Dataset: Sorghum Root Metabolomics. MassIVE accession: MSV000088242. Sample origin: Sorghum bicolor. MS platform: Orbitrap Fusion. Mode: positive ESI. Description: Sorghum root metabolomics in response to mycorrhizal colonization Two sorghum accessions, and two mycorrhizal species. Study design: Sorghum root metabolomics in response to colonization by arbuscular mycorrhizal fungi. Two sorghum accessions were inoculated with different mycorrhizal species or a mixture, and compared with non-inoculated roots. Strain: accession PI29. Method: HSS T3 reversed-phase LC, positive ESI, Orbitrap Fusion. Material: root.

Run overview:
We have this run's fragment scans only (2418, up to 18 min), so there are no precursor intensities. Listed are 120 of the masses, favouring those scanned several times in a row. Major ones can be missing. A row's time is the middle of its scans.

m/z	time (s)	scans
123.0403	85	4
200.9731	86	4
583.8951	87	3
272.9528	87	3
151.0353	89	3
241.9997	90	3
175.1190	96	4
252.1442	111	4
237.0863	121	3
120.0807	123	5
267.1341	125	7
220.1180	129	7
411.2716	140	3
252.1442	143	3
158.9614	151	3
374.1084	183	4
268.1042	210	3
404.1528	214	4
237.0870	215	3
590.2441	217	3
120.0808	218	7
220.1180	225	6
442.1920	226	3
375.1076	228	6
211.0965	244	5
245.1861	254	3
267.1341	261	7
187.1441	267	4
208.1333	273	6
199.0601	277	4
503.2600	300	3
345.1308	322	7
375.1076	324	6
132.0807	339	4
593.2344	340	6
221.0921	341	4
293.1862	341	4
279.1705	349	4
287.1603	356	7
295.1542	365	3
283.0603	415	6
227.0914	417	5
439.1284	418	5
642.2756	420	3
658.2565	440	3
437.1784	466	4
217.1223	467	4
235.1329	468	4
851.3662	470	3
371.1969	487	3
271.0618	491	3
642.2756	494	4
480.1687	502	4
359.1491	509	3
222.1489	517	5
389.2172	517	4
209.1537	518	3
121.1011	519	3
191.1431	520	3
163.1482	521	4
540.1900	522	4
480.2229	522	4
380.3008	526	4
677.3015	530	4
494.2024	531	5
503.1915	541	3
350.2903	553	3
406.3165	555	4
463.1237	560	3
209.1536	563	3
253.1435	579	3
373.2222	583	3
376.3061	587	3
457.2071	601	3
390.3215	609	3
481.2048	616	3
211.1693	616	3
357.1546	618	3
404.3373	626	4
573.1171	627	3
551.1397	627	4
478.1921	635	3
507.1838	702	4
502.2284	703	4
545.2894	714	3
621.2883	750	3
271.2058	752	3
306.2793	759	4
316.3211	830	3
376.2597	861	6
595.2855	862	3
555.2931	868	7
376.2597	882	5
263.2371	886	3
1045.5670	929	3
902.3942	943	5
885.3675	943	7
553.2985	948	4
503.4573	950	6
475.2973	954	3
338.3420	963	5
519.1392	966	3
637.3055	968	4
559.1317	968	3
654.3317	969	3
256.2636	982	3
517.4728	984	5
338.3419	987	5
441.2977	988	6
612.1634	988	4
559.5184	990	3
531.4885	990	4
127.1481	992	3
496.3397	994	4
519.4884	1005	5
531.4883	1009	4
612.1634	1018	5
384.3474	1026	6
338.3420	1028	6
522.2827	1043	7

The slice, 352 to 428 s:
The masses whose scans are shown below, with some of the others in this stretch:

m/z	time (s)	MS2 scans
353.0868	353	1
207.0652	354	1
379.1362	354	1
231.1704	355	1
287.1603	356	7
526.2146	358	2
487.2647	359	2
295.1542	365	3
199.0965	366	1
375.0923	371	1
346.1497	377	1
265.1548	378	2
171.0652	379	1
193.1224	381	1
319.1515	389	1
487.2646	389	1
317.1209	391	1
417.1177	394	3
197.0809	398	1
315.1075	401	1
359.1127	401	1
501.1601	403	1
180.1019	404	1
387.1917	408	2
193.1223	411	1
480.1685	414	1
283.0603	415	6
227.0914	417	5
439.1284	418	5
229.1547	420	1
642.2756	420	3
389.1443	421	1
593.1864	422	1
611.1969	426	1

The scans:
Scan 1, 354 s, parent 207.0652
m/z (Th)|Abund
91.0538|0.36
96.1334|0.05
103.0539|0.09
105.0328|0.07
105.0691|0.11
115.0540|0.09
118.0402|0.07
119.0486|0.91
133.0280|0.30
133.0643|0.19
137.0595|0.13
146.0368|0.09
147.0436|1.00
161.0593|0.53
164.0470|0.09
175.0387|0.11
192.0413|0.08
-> Fragment formulas: 161.0593 C10H9O2+, 147.0436 C9H7O2+, 133.0643 C9H9O+, 133.0280 C8H5O2+, 119.0486 C8H7O+, 91.0538 C7H7+. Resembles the [M+H-H2O]+ spectrum of Sinapyl alcohol (COc1cc(C=CCO)cc(OC)c1O, m/z 193.0859); the precursor differs by +O -H2. That gives C11H11O4+. The scaffold is a hypothesis.

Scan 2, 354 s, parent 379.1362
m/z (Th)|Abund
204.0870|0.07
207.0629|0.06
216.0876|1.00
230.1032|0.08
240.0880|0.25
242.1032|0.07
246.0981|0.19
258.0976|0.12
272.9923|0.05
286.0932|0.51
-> Likely formula C15H18N6O6 ([M+H]+, ion C15H19N6O6+). (p = 0.90).
Possible structures for C15H18N6O6 [M+H]+ (probability): COC(=O)NC(C(=O)O)C(O)Cc1c(C)nc2n(C)c3nc[nH]c3c(=O)n12 (in silico) 0.22; not listed 0.78

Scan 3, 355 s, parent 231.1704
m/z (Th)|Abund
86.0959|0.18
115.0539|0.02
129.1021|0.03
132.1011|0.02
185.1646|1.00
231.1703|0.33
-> Likely formula C11H22N2O3 ([M+H]+, ion C11H23N2O3+). (p = 0.95).
Possible structures for C11H22N2O3 [M+H]+ (probability): 2-(diethylcarbamoylamino)-3-methylpentanoic acid, CCC(C)C(NC(=O)N(CC)CC)C(=O)O 0.07; 3-methyl-2-[[methyl(propyl)carbamoyl]amino]pentanoic acid, CCCN(C)C(=O)NC(C(=O)O)C(C)CC 0.03; not listed 0.90

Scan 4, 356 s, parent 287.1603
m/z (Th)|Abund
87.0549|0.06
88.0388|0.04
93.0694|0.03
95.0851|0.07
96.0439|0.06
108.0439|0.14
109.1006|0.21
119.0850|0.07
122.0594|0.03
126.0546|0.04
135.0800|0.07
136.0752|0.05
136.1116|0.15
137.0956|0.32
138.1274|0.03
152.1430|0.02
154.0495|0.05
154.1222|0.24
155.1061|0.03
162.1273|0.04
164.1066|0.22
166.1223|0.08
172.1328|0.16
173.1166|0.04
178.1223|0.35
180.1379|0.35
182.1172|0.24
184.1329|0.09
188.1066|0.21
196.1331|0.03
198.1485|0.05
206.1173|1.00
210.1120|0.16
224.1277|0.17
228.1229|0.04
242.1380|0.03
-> Fragment formulas: 206.1173 C12H16NO2+, 180.1379 C11H18NO+, 178.1223 C11H16NO+. Likely formula C13H22N2O5 ([M+H]+, ion C13H23N2O5+). (p = 0.94) Likely class: Carboxylic acids and derivatives.

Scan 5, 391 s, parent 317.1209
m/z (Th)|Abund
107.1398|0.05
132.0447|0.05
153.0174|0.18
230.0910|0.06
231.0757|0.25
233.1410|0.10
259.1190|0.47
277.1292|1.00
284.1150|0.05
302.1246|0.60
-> Reads as calcium adduct ion (CaC12H25N2O3S+). (p = 0.53)

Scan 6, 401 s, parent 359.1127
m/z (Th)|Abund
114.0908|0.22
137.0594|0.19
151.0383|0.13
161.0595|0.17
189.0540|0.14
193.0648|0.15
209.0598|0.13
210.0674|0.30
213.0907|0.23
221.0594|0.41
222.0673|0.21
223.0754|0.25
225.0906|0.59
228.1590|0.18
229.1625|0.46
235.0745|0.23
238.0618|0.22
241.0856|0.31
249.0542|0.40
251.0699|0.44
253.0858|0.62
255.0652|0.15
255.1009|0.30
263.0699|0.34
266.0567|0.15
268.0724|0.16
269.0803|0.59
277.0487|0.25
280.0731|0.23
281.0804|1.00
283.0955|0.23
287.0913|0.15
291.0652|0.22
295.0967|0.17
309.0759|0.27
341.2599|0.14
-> Likely formula C19H18O7 ([M+H]+, ion C19H19O7+). (p = 0.97)

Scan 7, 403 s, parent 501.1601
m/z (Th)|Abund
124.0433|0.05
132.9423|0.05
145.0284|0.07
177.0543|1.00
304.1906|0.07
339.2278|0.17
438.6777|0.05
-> Tentative composition C22H29O13+. (p = 0.74).
Possible structures for C22H28O13 [M+H]+ (probability): 4-Methylumbelliferyl beta-cellobioside, Cc1cc(=O)oc2cc(OC3OC(CO)C(OC4OC(CO)C(O)C(O)C4O)C(O)C3O)ccc12 0.12; Cc1cc(=O)oc2cc(OC3OC(CO)C(O)C(O)C3OC3OC(CO)C(O)C(O)C3O)ccc12 0.03; not listed 0.85

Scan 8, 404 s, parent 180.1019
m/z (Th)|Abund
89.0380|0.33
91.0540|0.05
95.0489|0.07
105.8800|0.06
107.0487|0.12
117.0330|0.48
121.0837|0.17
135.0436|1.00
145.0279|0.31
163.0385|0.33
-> Assigned ions: 135.0436 C8H7O2+, 117.0330 C8H5O+, 107.0487 C7H7O+, 95.0489 C6H7O+, 91.0540 C7H7+, 89.0380 C7H5+. Composition C10H14NO2+; not identified further. (p = 0.99)

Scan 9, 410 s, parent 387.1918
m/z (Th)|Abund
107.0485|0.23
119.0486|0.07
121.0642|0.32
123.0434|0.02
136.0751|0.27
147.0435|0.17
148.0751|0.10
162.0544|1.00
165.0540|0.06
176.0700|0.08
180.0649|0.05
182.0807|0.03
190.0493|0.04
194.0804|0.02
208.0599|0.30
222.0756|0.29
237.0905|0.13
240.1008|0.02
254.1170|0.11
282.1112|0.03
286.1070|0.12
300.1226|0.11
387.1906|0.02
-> Peaks explained: 222.0756 C11H12NO4+, 208.0599 C10H10NO4+, 162.0544 C9H8NO2+, 136.0751 C8H10NO+, 121.0642 C8H9O+, 107.0485 C7H7O+. Likely formula C21H27N2O5 ([M]+, ion C21H27N2O5+). (p = 0.96).
Possible structures for C21H27N2O5 [M]+ (probability): C[N+](C)(C)C(Cc1ccc(O)cc1)C(=O)NC(Cc1ccc(O)cc1)C(=O)O (in silico) 0.22; not listed 0.78

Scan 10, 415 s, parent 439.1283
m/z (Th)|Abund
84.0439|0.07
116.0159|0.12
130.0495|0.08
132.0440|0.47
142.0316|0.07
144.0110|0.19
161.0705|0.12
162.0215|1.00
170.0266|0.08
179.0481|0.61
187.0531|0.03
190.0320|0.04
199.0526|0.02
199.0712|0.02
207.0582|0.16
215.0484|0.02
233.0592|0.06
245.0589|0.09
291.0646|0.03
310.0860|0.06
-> Assigned product ions: 162.0215 C5H8NO3S+, 144.0110 C5H6NO2S+, 132.0440 C8H6NO+. Likely formula C18H22N4O7S ([M+H]+, ion C18H23N4O7S+). (p = 0.94)

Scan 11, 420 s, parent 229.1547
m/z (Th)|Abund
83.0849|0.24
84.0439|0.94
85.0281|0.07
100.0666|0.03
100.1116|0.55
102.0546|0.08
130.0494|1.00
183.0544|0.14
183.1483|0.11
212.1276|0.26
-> Likely formula C11H20N2O3 ([M+H]+, ion C11H21N2O3+). (p = 0.96).
Possible structures for C11H20N2O3 [M+H]+ (probability): 2-amino-5-(cyclohexylamino)-5-oxopentanoic acid, NC(CCC(=O)NC1CCCCC1)C(=O)O 0.49; not listed 0.51

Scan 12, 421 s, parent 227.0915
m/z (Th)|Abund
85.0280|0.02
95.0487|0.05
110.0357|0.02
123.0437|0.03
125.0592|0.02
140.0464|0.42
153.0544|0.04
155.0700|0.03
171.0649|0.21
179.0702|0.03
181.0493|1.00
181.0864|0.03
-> Composition C11H15O5+; not identified further. (p = 1.00) Likely class: Organooxygen compounds.

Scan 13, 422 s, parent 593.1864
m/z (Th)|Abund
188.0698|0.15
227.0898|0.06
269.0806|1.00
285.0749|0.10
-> Peaks explained: 285.0749 C16H13O5+, 269.0806 C16H13O4+, 227.0898 C11H15O5+. Composition C28H33O14+; not identified further. (p = 0.93).
Possible structures for C28H32O14 [M+H]+ (probability): COc1ccc(-c2coc3cc(OC4OC(CO)C(O)C(OC5OC(CO)C(O)C(O)C5O)C4O)ccc3c2=O)cc1 0.33; COc1ccc(-c2coc3cc(OC4OC(COC5OC(CO)C(O)C(O)C5O)C(O)C(O)C4O)ccc3c2=O)cc1 0.07; not listed 0.60

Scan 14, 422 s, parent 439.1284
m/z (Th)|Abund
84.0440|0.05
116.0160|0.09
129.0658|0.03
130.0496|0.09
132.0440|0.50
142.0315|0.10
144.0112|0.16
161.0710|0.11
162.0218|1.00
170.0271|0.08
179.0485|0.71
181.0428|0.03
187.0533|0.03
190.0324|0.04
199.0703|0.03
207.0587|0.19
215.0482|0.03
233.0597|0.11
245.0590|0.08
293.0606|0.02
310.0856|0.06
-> Likely formula C18H22N4O7S ([M+H]+, ion C18H23N4O7S+). (p = 0.94)

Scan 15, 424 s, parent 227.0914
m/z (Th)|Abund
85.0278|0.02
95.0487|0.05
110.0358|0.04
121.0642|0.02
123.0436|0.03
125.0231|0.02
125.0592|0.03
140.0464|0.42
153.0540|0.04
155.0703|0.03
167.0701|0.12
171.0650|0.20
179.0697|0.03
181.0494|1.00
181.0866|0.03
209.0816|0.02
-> Composition C11H15O5+; not identified further. (p = 1.00)

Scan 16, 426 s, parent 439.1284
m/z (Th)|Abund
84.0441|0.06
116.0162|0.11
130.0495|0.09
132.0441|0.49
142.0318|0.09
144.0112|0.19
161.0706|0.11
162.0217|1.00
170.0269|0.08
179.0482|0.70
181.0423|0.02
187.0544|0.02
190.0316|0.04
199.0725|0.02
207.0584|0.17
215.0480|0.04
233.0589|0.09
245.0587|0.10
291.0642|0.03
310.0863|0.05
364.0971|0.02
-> Assigned product ions: 162.0217 C5H8NO3S+, 132.0441 C8H6NO+. Likely formula C18H22N4O7S ([M+H]+, ion C18H23N4O7S+). (p = 0.94) Likely class: Carboxylic acids and derivatives.

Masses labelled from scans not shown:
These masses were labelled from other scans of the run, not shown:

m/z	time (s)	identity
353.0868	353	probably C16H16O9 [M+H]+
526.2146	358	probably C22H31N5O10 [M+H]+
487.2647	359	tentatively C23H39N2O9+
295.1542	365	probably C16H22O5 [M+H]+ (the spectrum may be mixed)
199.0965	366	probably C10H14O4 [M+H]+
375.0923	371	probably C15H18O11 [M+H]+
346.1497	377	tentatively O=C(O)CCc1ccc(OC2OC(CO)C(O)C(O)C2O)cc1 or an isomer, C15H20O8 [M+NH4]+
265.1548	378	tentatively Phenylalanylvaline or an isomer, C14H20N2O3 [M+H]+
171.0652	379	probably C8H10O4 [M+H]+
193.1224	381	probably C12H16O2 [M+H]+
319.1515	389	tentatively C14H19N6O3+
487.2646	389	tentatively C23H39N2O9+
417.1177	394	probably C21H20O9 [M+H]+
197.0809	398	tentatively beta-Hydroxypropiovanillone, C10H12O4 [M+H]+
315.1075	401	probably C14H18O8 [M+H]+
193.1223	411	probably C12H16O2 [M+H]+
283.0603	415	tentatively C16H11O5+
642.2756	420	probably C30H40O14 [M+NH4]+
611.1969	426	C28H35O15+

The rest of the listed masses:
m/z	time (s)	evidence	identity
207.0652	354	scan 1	C11H11O4+
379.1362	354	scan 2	probably C15H18N6O6 [M+H]+
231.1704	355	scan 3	probably C11H22N2O3 [M+H]+
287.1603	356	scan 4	probably C13H22N2O5 [M+H]+
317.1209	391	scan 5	probably a calcium adduct ion
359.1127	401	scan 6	probably C19H18O7 [M+H]+
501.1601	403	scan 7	tentatively C22H29O13+
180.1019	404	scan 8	C10H14NO2+
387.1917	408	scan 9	probably C21H27N2O5 [M]+
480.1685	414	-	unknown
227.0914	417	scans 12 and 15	C11H15O5+
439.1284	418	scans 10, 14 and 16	probably C18H22N4O7S [M+H]+
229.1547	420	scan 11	probably C11H20N2O3 [M+H]+
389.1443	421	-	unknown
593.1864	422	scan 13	C28H33O14+